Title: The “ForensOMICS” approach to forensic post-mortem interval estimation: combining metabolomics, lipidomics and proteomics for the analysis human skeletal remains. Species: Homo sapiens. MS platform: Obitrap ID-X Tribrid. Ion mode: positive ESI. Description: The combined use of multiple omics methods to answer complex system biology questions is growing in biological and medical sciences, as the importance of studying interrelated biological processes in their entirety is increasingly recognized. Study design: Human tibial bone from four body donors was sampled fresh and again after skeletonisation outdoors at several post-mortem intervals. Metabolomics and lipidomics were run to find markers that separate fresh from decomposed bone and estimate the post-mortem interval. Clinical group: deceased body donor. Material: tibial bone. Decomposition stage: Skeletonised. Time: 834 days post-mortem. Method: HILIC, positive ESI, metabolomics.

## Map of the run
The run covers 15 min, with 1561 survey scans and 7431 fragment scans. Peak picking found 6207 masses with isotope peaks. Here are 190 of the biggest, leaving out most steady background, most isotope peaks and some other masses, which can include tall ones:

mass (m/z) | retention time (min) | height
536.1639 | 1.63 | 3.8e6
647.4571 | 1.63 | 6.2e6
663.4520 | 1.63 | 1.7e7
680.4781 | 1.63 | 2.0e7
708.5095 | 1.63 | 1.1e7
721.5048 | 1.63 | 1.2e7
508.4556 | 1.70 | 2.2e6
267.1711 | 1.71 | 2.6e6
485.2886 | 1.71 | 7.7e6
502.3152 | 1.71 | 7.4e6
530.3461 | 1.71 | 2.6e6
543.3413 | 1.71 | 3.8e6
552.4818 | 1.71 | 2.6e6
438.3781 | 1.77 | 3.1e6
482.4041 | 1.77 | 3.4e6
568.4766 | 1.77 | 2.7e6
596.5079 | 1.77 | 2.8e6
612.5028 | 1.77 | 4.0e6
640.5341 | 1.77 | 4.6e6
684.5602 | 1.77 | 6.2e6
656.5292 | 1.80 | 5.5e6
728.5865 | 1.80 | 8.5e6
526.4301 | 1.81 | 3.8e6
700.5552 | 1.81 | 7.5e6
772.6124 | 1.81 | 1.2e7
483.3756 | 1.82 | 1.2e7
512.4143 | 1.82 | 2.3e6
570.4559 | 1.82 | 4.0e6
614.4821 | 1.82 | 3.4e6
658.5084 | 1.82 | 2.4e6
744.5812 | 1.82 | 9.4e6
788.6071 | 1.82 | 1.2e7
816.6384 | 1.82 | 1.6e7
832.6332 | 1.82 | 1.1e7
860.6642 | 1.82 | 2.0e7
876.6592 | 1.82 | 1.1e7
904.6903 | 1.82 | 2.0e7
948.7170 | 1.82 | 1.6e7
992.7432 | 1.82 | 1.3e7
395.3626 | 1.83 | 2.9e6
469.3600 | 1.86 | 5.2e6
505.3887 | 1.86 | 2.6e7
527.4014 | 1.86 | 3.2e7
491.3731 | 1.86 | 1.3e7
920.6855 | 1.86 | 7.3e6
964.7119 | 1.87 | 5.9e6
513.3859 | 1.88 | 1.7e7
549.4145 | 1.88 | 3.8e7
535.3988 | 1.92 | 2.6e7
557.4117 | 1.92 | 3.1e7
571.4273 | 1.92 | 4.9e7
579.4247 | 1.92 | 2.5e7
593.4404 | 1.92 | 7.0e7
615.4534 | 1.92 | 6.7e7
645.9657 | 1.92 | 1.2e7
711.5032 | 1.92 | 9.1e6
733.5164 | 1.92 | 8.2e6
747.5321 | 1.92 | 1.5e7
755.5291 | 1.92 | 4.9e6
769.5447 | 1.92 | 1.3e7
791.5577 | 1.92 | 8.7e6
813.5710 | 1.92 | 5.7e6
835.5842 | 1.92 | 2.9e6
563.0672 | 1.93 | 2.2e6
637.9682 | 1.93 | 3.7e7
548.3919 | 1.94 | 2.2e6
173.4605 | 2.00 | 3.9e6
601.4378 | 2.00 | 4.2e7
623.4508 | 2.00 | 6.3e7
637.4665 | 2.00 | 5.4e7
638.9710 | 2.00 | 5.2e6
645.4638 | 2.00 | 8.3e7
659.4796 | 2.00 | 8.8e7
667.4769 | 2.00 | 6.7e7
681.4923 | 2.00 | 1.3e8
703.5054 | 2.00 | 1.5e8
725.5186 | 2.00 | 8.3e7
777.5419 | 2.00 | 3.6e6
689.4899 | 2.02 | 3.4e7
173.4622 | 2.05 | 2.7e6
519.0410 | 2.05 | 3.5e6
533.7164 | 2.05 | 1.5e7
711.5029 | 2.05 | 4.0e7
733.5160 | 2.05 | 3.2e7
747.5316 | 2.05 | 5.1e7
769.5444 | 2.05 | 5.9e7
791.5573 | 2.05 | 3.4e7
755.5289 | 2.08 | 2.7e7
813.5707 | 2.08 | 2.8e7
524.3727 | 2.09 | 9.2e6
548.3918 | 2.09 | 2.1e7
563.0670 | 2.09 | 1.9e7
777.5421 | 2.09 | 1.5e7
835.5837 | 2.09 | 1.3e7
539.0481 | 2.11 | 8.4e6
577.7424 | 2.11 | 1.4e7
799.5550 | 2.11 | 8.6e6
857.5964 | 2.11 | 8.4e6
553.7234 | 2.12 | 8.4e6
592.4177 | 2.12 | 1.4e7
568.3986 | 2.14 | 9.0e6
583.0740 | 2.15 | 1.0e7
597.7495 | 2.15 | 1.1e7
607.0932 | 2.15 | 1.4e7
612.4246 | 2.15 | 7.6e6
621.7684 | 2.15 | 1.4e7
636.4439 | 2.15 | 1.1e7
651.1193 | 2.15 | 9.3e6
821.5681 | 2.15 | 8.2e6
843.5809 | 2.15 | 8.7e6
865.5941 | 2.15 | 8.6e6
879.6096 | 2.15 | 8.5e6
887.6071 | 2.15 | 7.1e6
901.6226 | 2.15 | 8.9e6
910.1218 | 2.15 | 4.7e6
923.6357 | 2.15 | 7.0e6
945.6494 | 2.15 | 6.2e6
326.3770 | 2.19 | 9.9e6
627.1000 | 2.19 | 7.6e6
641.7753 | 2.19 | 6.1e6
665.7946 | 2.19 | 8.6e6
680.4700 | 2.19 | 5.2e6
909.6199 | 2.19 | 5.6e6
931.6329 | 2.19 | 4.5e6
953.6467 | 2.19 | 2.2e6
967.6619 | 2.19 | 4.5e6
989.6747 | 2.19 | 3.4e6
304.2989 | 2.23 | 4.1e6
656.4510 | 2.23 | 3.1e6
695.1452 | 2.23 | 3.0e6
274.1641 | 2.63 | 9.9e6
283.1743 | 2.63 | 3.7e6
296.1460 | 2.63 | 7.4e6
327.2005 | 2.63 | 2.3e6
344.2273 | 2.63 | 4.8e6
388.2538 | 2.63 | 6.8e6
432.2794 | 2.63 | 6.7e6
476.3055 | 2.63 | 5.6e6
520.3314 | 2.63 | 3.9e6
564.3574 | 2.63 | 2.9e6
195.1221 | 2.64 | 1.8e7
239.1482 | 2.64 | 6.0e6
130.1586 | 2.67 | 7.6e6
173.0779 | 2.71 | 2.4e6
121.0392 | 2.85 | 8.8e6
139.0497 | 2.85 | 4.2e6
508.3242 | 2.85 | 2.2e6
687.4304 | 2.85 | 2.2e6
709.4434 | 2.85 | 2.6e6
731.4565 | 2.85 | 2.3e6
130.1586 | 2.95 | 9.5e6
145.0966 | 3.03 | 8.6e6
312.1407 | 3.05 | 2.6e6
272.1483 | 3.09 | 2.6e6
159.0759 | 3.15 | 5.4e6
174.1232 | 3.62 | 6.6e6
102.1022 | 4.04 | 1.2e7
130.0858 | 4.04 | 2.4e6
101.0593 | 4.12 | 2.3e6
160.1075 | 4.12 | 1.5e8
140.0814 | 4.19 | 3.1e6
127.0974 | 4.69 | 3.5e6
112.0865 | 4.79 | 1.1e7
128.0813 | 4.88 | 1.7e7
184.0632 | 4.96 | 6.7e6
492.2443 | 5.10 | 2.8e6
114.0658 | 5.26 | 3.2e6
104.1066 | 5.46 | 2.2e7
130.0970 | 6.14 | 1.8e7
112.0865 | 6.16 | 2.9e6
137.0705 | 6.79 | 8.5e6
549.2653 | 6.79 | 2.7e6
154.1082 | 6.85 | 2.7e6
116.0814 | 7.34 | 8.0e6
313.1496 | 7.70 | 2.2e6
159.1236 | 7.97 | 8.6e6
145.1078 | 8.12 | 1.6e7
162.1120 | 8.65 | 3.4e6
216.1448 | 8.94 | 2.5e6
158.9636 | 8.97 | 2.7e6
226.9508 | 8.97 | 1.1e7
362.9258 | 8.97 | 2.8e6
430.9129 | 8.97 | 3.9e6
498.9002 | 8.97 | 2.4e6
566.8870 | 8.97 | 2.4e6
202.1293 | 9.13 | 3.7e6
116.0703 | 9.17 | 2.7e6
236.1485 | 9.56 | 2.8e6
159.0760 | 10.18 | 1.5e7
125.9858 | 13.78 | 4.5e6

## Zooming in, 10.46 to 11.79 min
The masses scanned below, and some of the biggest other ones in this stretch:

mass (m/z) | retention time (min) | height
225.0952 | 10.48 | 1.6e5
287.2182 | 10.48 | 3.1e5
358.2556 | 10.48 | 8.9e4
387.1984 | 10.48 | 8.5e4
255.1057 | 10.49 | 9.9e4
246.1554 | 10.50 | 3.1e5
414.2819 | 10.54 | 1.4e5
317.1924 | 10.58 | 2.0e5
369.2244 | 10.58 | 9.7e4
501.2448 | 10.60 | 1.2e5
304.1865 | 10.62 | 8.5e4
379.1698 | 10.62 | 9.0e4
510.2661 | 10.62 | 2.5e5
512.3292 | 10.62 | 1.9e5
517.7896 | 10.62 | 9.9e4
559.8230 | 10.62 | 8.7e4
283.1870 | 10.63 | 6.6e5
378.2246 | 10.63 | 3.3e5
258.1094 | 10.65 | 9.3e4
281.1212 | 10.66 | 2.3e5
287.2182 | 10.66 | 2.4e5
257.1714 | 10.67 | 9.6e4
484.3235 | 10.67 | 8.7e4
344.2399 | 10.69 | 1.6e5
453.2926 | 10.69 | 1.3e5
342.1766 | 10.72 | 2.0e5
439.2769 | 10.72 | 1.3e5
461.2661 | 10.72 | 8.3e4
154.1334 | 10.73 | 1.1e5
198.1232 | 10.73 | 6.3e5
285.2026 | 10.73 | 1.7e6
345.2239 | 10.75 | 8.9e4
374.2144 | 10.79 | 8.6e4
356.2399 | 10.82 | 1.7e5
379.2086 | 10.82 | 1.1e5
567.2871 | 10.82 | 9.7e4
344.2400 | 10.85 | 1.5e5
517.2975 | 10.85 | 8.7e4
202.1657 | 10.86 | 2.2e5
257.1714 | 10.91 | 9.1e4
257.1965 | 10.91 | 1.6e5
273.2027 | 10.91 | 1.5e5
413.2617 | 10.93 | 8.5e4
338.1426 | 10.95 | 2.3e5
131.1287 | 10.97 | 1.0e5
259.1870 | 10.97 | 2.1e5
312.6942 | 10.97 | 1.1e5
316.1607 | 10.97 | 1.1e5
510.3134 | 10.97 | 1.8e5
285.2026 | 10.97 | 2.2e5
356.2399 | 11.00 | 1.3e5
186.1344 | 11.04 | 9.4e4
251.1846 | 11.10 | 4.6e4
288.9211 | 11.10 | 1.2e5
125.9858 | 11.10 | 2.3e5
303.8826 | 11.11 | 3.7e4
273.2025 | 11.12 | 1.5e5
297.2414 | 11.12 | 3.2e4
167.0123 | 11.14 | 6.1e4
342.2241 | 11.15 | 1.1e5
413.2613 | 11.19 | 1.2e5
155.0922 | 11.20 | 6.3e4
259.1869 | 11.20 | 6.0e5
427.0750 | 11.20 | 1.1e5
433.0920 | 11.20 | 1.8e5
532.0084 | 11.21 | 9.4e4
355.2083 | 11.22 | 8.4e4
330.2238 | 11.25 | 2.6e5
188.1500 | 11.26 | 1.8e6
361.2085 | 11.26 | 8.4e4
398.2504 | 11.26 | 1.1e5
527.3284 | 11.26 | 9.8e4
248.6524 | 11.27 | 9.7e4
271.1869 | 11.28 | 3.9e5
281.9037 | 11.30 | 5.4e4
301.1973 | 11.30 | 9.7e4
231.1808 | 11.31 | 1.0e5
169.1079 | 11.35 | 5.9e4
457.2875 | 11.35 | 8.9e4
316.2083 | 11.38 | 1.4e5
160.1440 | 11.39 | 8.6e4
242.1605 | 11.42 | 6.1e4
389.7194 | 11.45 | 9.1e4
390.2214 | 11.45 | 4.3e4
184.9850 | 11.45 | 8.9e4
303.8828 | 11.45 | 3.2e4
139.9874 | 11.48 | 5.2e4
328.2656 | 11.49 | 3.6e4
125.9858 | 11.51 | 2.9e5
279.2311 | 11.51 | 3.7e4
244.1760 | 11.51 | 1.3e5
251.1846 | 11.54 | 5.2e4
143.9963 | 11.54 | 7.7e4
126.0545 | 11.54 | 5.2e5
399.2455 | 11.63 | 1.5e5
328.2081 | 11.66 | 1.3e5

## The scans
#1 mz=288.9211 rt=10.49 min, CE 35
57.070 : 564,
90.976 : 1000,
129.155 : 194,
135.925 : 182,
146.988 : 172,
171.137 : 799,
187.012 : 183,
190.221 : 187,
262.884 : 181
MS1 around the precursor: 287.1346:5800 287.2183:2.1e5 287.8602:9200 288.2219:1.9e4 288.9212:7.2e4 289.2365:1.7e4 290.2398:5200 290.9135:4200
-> No annotation.

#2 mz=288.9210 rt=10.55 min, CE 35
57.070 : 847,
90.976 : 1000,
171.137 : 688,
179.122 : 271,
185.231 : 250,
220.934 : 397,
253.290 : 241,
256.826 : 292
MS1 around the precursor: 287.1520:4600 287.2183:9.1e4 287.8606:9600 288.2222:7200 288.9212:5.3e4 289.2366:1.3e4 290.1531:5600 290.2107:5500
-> No confident match or formula.

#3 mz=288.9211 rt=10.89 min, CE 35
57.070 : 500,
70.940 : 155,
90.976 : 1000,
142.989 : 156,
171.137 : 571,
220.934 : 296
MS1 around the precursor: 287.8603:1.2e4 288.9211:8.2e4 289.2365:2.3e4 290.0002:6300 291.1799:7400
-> No confident match or formula.

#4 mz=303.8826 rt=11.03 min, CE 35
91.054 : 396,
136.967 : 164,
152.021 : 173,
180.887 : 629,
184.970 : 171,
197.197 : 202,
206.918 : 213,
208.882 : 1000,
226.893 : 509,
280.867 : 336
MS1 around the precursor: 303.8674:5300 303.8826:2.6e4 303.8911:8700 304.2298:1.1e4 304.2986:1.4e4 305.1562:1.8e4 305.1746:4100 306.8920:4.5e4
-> Likely inorganic or metal-containing ion. Estimated probability 0.80. The spectrum may be mixed.

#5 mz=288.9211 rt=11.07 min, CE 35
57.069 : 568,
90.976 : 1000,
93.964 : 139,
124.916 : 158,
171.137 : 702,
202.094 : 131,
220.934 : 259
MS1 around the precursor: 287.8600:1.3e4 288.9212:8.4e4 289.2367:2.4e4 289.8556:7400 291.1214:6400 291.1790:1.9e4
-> No confident match or formula.

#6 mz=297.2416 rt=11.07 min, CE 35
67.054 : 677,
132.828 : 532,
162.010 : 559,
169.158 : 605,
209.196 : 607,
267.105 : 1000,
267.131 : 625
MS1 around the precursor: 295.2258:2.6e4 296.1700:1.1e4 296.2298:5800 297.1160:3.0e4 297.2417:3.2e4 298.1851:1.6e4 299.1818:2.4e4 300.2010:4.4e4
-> Tentative composition C18H33O3+.

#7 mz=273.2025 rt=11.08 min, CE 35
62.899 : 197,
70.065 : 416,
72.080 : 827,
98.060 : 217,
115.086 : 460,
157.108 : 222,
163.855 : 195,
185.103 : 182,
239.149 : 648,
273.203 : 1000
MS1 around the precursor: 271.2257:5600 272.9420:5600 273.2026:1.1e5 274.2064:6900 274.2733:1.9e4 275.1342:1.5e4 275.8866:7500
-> C11H25N6O2+; most likely C11H24N6O2 as [M+H]+. No structure assigned. Estimated probability 0.83.
Assigned peaks:
70.065 = C4H8N+
72.080 = C4H10N+
98.060 = C5H8NO+
115.086 = C5H11N2O+
157.108 = C6H13N4O+
185.103 = C7H13N4O2+
273.203 = precursor

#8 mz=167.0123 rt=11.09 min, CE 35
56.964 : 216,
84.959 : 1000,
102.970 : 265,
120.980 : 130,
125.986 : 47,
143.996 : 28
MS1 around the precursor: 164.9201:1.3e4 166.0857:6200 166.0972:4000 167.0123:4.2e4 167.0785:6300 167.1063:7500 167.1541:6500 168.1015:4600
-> Reads as calcium adduct ion (CaC5H7N2O2+). Estimated probability 0.75.

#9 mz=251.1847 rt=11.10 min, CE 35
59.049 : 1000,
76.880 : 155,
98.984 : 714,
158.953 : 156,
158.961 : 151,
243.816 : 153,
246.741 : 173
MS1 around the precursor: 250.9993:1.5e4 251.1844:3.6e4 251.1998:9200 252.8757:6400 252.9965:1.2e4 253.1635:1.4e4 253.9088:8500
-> Tentative composition C12H27O5+. A better scan would help confirm this. Much of the strong signal is not assigned to this ion.

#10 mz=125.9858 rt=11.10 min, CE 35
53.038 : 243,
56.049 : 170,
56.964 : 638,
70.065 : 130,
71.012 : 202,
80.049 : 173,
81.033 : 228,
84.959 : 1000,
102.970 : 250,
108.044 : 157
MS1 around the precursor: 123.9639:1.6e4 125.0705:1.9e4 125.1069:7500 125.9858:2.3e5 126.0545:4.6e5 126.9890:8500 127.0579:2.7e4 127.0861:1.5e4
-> Reads as calcium adduct ion (CaC3H4NO2+). Estimated probability 0.65. The spectrum may be mixed.

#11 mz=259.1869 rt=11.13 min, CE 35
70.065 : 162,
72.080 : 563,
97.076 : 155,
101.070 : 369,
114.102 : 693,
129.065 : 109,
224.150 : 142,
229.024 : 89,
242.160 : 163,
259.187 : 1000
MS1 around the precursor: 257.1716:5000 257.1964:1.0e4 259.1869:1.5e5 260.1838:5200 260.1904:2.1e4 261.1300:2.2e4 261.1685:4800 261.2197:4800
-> C10H23N6O2+; most likely C10H22N6O2 as [M+H]+. No structure assigned. Estimated probability 0.91. Class: Carboxylic acids and derivatives.
Assigned peaks:
70.065 = C4H8N+
72.080 = C4H10N+
97.076 = C5H9N2+
101.070 = C4H9N2O+
114.102 = C5H12N3+
129.065 = C5H9N2O2+
224.150 = C10H18N5O+
242.160 = C10H20N5O2+
259.187 = precursor
Structure candidates for C10H22N6O2 [M+H]+, most likely first:
CC(N)C(=O)NCC(=O)NCCCCN=C(N)N (in silico), p=19%
something else, p=81%

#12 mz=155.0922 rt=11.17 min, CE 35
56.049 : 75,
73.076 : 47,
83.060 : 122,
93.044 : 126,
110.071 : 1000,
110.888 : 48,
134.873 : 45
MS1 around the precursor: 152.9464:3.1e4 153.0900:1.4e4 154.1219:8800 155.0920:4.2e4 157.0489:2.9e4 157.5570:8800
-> C6H11N4O+; most likely C6H10N4O as [M+H]+. No structure assigned. Estimated probability 0.99.
Assigned peaks:
56.049 = C3H6N+
73.076 = C3H9N2+
83.060 = C4H7N2+
93.044 = C5H5N2+
110.071 = C5H8N3+
Structure candidates for C6H10N4O [M+H]+, most likely first:
2-amino-3-(1H-imidazol-5-yl)propanimidic acid, N=C(O)C(N)Cc1cnc[nH]1, p=45%
something else, p=55%

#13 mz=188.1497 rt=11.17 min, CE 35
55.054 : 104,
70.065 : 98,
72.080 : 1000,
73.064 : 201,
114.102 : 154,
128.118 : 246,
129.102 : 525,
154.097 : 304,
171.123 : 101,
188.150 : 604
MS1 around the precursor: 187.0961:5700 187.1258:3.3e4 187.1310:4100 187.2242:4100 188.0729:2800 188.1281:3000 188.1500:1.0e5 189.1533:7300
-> C7H18N5O+; most likely C7H17N5O as [M+H]+. No structure assigned. Estimated probability 0.96.
Assigned peaks:
55.054 = C4H7+
70.065 = C4H8N+
72.080 = C4H10N+
73.064 = C4H9O+
114.102 = C5H12N3+
128.118 = C6H14N3+
129.102 = C6H13N2O+
171.123 = C7H15N4O+
188.150 = precursor
Structure candidates for C7H17N5O [M+H]+, most likely first:
N=C(N)NCCCCNC(=O)CN (in silico), p=12%
N=C(N)NCC(=O)NCCCCN (in silico), p=10%
something else, p=78%

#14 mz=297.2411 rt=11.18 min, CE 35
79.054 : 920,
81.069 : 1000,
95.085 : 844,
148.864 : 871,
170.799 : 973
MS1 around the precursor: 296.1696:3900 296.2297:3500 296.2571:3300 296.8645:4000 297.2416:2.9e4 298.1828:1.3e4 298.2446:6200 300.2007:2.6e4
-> Composition C18H33O3+; not identified further. Estimated probability 0.94.
Assigned peaks:
79.054 = C6H7+
81.069 = C6H9+
95.085 = C7H11+

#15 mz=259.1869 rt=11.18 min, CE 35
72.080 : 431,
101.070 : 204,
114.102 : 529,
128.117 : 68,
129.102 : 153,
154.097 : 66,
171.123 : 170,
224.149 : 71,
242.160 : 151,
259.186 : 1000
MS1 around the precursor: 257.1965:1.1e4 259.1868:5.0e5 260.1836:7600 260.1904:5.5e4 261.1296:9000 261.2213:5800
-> C10H23N6O2+; most likely C10H22N6O2 as [M+H]+. No structure assigned. Estimated probability 0.98.
Assigned peaks:
72.080 = C4H10N+
101.070 = C4H9N2O+
114.102 = C5H12N3+
128.117 = C6H14N3+
129.102 = C6H13N2O+
154.097 = C7H12N3O+
171.123 = C7H15N4O+
224.149 = C10H18N5O+
242.160 = C10H20N5O2+
259.186 = precursor
Structure candidates for C10H22N6O2 [M+H]+, most likely first:
CC(N)C(=O)NCC(=O)NCCCCN=C(N)N (in silico), p=19%
something else, p=81%

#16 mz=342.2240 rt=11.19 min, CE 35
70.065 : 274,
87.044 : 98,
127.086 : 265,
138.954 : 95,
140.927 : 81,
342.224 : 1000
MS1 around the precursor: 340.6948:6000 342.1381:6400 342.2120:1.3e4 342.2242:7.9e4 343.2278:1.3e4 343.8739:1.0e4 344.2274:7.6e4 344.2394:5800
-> Composition C14H28N7O3+; not identified further. This ion alone may not settle the call. Estimated probability 0.94.
Assigned peaks:
70.065 = C4H8N+
87.044 = C4H7O2+
127.086 = C6H11N2O+
342.224 = precursor

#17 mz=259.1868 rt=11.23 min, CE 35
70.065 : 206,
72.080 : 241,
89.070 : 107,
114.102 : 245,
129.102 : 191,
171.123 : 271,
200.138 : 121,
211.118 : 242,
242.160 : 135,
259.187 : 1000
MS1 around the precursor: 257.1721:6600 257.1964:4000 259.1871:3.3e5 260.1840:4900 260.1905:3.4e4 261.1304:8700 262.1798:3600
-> C10H23N6O2+; most likely C10H22N6O2 as [M+H]+. No structure assigned. Estimated probability 0.97.
Assigned peaks:
70.065 = C4H8N+
72.080 = C4H10N+
89.070 = C3H9N2O+
114.102 = C5H12N3+
129.102 = C6H13N2O+
171.123 = C7H15N4O+
200.138 = C9H18N3O2+
242.160 = C10H20N5O2+
259.187 = precursor

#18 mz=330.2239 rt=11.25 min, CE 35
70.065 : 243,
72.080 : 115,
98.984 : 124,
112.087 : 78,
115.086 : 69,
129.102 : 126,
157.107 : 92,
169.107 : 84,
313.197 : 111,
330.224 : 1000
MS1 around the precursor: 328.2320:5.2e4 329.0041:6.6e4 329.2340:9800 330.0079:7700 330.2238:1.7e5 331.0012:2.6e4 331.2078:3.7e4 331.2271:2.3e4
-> Neutral losses: NH3 to 313.197.

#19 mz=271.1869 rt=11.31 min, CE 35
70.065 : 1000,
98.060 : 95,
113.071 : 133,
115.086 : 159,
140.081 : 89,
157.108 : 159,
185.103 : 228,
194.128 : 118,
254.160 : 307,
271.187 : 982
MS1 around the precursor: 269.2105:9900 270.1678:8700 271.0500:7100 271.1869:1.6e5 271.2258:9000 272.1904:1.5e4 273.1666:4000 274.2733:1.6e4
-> C11H23N6O2+; most likely C11H22N6O2 as [M+H]+. No structure assigned. Estimated probability 0.95.
Assigned peaks:
70.065 = C4H8N+
98.060 = C5H8NO+
113.071 = C5H9N2O+
115.086 = C5H11N2O+
140.081 = C6H10N3O+
157.108 = C6H13N4O+
185.103 = C7H13N4O2+
194.128 = C10H16N3O+
254.160 = C11H20N5O2+
271.187 = precursor
Structure candidates for C11H22N6O2 [M+H]+, most likely first:
NC(N)=NCCCC(N)C(=O)NC(=O)C1CCCN1 (in silico), p=6%
N=C(N)NCCCC(NC(=O)C1CCCN1)C(N)=O (in silico), p=5%
something else, p=89%

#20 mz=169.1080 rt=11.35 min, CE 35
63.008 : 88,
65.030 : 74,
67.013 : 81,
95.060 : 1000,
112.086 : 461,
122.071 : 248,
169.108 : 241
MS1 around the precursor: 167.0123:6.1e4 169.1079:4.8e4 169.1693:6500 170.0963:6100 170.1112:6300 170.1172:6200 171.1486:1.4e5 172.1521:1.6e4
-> C7H13N4O+; most likely C7H12N4O as [M+H]+. No structure assigned. Estimated probability 0.98.
Assigned peaks:
95.060 = C5H7N2+
112.086 = C5H10N3+
122.071 = C6H8N3+
169.108 = precursor
Structure candidates for C7H12N4O [M+H]+, most likely first:
2-amino-N-[2-(1H-imidazol-5-yl)ethyl]acetamide, NCC(=O)NCCc1cnc[nH]1, p=46%
something else, p=54%

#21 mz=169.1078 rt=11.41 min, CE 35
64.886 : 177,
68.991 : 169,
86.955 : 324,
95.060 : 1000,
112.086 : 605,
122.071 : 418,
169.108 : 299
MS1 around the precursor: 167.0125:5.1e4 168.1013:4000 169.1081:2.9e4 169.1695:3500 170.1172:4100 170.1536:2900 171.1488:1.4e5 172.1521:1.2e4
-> C7H13N4O+; most likely C7H12N4O as [M+H]+. No structure assigned. Estimated probability 0.97.
Assigned peaks:
95.060 = C5H7N2+
112.086 = C5H10N3+
122.071 = C6H8N3+
169.108 = precursor
Structure candidates for C7H12N4O [M+H]+, most likely first:
2-amino-N-[2-(1H-imidazol-5-yl)ethyl]acetamide, NCC(=O)NCCc1cnc[nH]1, p=46%
something else, p=54%

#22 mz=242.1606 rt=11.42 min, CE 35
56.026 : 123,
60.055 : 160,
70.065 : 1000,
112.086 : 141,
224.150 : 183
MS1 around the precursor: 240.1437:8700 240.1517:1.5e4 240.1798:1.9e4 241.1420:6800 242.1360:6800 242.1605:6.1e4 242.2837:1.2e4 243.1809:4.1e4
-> Tentative composition C10H20N5O2+. Estimated probability 0.56.
Assigned peaks:
70.065 = C4H8N+
112.086 = C5H10N3+
224.150 = C10H18N5O+
Structure candidates for C10H19N5O2 [M+H]+, most likely first:
NC(N)=NCCCC(N)C(=O)N1CCCC1=O (in silico), p=10%
C=C(C)C(=O)NC(=O)C(N)CCCN=C(N)N, p=7%
something else, p=83%

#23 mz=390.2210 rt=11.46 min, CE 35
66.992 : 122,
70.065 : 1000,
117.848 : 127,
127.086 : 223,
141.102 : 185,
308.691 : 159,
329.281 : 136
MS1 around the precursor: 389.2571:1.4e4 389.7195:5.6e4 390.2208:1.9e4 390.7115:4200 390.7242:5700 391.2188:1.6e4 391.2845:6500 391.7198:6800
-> Not annotated. The spectrum may be mixed.

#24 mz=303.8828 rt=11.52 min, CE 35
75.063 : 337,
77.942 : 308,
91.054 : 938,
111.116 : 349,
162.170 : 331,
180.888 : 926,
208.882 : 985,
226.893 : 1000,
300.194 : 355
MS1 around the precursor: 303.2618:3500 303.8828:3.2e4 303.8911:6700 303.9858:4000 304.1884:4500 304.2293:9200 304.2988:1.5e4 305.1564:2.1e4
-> Likely inorganic or metal-containing ion. Estimated probability 0.80. The spectrum may be mixed.

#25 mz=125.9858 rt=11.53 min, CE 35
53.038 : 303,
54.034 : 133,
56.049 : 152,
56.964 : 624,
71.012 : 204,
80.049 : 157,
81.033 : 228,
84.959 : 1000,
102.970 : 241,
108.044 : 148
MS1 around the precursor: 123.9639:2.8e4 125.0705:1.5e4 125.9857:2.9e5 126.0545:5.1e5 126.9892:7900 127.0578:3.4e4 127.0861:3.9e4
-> Reads as calcium adduct ion (CaC3H4NO2+). Estimated probability 0.65. The spectrum may be mixed.

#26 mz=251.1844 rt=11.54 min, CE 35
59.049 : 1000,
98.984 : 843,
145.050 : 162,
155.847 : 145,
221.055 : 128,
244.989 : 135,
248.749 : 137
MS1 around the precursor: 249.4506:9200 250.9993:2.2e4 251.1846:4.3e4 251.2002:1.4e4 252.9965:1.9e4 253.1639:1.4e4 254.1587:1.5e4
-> Tentative composition C12H27O5+. A better scan would help confirm this. Much of the strong signal is not assigned to this ion.

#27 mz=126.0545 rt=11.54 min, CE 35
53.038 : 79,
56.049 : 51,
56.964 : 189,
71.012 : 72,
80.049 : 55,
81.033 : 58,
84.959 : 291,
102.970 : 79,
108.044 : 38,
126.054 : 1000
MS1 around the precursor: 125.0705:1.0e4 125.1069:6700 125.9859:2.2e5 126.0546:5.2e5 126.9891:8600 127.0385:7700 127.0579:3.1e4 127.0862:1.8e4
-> C6H8NO2+; most likely C6H7NO2 as [M+H]+. No structure assigned.

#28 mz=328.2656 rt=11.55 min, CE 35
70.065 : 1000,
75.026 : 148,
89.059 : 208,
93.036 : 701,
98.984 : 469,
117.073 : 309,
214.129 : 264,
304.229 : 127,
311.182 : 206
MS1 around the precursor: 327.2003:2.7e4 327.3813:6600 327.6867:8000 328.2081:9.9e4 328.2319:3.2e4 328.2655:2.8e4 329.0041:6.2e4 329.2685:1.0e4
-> Tentative composition C19H38NOS+. This ion alone may not settle the call. Estimated probability 0.71. The spectrum may be mixed.
Assigned peaks:
70.065 = C4H8N+
75.026 = C3H7S+
93.036 = C3H9OS+
117.073 = C6H13S+

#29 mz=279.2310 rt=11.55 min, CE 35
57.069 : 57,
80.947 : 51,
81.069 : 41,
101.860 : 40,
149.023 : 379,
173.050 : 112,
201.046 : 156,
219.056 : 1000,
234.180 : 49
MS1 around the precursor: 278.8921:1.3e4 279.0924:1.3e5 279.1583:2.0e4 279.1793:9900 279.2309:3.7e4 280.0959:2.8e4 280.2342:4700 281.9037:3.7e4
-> Composition C18H31O2+; not identified further. This ion alone may not settle the call. Much of the strong signal is not assigned to this ion. The spectrum may be mixed.

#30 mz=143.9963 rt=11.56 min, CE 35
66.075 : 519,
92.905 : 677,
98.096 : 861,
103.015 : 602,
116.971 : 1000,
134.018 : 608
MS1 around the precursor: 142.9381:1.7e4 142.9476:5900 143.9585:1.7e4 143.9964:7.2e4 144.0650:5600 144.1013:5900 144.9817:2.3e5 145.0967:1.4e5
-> Likely inorganic or metal-containing ion. A better scan would help confirm this. Estimated probability 0.78.

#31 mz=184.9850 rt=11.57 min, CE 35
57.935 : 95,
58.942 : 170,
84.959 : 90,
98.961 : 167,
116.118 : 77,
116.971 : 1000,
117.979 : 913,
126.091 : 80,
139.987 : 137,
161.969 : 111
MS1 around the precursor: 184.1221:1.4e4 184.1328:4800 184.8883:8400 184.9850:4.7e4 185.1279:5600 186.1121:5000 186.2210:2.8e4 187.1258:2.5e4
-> Likely inorganic or metal-containing ion. Estimated probability 0.80.

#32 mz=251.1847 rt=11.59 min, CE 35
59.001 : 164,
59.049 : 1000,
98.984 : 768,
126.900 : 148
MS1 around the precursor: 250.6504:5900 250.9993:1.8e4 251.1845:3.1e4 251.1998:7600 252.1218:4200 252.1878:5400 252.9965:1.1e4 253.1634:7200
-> Composition C12H27O5+; not identified further. A better scan would help confirm this. Much of the strong signal is not assigned to this ion. The spectrum may be mixed.

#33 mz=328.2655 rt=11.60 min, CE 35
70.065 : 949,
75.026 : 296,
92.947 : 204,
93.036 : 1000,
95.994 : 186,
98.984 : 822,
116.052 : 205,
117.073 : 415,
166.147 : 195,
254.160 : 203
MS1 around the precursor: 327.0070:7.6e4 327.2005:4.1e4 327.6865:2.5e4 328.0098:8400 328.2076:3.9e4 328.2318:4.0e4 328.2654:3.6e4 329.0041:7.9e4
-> Tentative composition C19H38NOS+. This ion alone may not settle the call. Estimated probability 0.74. The spectrum may be mixed.
Assigned peaks:
70.065 = C4H8N+
75.026 = C3H7S+
93.036 = C3H9OS+
116.052 = C5H10NS+
117.073 = C6H13S+

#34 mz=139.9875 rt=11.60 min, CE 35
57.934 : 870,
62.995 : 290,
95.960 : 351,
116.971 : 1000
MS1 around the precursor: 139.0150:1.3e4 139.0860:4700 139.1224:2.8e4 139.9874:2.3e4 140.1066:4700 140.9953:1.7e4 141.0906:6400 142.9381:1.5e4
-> Likely inorganic or metal-containing ion. Estimated probability 0.65.

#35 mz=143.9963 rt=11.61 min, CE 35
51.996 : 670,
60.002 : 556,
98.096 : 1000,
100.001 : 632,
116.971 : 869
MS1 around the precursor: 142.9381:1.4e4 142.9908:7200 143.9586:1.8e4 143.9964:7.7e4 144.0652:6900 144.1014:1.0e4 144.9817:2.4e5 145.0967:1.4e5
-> Likely inorganic or metal-containing ion. A better scan would help confirm this. Estimated probability 0.78.

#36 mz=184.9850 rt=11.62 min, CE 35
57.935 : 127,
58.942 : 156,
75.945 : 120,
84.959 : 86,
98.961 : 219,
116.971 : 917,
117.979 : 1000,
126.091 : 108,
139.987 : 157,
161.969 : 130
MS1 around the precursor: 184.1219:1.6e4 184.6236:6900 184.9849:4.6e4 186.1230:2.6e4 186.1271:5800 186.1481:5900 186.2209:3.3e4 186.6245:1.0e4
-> Likely inorganic or metal-containing ion. Estimated probability 0.80.

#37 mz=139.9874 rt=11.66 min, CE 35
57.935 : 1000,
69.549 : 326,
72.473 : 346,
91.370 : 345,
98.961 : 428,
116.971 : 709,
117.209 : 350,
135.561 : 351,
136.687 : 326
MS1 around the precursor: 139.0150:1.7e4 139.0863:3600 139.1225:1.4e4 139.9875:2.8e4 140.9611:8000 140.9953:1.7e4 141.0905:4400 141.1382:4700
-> Likely inorganic or metal-containing ion. Estimated probability 0.80.

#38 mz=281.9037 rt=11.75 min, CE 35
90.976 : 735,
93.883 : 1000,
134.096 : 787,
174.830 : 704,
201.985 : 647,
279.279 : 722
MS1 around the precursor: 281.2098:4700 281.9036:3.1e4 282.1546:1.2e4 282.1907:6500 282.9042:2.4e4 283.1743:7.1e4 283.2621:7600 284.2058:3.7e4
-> Likely inorganic or metal-containing ion. Estimated probability 0.65.

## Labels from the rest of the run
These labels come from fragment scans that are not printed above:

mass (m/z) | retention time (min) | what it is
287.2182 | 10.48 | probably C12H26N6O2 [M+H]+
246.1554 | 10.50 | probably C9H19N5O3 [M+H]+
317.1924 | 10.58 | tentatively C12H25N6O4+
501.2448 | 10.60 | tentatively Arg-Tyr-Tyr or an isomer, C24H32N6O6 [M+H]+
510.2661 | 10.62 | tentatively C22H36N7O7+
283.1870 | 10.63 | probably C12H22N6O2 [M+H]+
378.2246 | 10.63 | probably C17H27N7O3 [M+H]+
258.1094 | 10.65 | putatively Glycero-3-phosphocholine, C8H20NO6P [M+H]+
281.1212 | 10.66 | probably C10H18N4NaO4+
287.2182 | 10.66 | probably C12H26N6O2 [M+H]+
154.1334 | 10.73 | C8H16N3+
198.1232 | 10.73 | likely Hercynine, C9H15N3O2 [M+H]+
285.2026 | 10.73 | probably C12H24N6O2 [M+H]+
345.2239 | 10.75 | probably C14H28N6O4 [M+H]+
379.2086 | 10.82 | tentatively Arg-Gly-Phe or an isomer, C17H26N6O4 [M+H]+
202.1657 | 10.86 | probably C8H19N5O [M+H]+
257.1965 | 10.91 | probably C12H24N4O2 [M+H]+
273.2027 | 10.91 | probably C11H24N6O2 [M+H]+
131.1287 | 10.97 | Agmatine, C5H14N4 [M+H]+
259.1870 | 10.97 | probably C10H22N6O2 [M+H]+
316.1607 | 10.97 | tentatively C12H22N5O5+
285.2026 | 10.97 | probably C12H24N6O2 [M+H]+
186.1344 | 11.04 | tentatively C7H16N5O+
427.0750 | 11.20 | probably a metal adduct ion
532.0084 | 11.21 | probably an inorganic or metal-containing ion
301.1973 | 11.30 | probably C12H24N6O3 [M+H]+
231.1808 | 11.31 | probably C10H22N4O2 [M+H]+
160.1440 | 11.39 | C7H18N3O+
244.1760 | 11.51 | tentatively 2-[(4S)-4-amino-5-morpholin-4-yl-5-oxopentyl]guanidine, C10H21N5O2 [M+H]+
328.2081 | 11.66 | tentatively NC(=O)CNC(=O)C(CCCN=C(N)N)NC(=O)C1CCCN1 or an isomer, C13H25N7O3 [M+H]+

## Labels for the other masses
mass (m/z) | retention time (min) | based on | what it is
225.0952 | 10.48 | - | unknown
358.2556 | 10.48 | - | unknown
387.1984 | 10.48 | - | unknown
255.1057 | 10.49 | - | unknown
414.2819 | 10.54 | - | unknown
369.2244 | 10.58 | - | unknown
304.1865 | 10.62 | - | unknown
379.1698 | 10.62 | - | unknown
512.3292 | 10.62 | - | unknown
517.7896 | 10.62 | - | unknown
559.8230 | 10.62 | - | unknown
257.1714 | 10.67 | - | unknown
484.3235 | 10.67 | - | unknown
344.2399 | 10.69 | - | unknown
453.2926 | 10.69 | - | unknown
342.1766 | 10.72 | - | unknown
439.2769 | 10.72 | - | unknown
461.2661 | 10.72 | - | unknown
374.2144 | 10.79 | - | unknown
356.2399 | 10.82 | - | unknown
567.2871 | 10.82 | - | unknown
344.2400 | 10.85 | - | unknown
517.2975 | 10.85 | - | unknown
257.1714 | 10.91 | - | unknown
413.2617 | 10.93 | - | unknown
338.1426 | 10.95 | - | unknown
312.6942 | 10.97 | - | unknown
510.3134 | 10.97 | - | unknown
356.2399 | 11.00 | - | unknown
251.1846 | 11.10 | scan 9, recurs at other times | tentatively C12H27O5+ (the spectrum may be mixed) (perhaps background, or a peak's tail)
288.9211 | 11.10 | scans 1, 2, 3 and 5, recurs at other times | unknown (perhaps background, or a peak's tail)
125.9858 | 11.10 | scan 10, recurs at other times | probably a calcium adduct ion (perhaps background, or a peak's tail)
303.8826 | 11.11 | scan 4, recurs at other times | probably an inorganic or metal-containing ion (perhaps background, or a peak's tail)
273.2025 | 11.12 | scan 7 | probably C11H24N6O2 [M+H]+
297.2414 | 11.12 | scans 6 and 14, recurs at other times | tentatively C18H33O3+ (perhaps background, or a peak's tail)
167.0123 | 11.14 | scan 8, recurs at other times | probably a calcium adduct ion (perhaps background, or a peak's tail)
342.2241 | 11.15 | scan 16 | probably C14H28N7O3+
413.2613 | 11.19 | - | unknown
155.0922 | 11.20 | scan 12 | probably C6H10N4O [M+H]+
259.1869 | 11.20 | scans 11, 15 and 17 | probably C10H22N6O2 [M+H]+
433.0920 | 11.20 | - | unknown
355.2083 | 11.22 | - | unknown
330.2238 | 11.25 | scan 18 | unknown
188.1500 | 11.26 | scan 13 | probably C7H17N5O [M+H]+
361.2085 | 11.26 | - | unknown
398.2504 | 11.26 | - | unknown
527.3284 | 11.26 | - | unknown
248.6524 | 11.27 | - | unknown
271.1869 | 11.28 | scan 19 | probably C11H22N6O2 [M+H]+
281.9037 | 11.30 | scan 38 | probably an inorganic or metal-containing ion
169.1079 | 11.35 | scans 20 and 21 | probably C7H12N4O [M+H]+
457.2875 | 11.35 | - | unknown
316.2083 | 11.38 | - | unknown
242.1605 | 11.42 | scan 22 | tentatively C10H20N5O2+
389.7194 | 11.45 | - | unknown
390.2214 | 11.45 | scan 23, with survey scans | probably an isotope peak of 389.7194
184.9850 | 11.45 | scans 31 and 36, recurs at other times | probably an inorganic or metal-containing ion (perhaps background, or a peak's tail)
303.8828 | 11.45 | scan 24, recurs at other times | probably an inorganic or metal-containing ion (perhaps background, or a peak's tail)
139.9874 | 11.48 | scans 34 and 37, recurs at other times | probably an inorganic or metal-containing ion (perhaps background, or a peak's tail)
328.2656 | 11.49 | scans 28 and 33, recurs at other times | tentatively C19H38NOS+ (the spectrum may be mixed) (perhaps background, or a peak's tail)
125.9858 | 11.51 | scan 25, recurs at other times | probably a calcium adduct ion (perhaps background, or a peak's tail)
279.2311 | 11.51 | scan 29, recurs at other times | probably C18H31O2+ (the spectrum may be mixed) (perhaps background, or a peak's tail)
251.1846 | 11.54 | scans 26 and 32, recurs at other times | tentatively C12H27O5+ (the spectrum may be mixed) (perhaps background, or a peak's tail)
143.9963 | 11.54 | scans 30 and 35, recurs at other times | probably an inorganic or metal-containing ion (perhaps background, or a peak's tail)
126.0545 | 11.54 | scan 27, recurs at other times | probably C6H7NO2 [M+H]+ (perhaps background, or a peak's tail)
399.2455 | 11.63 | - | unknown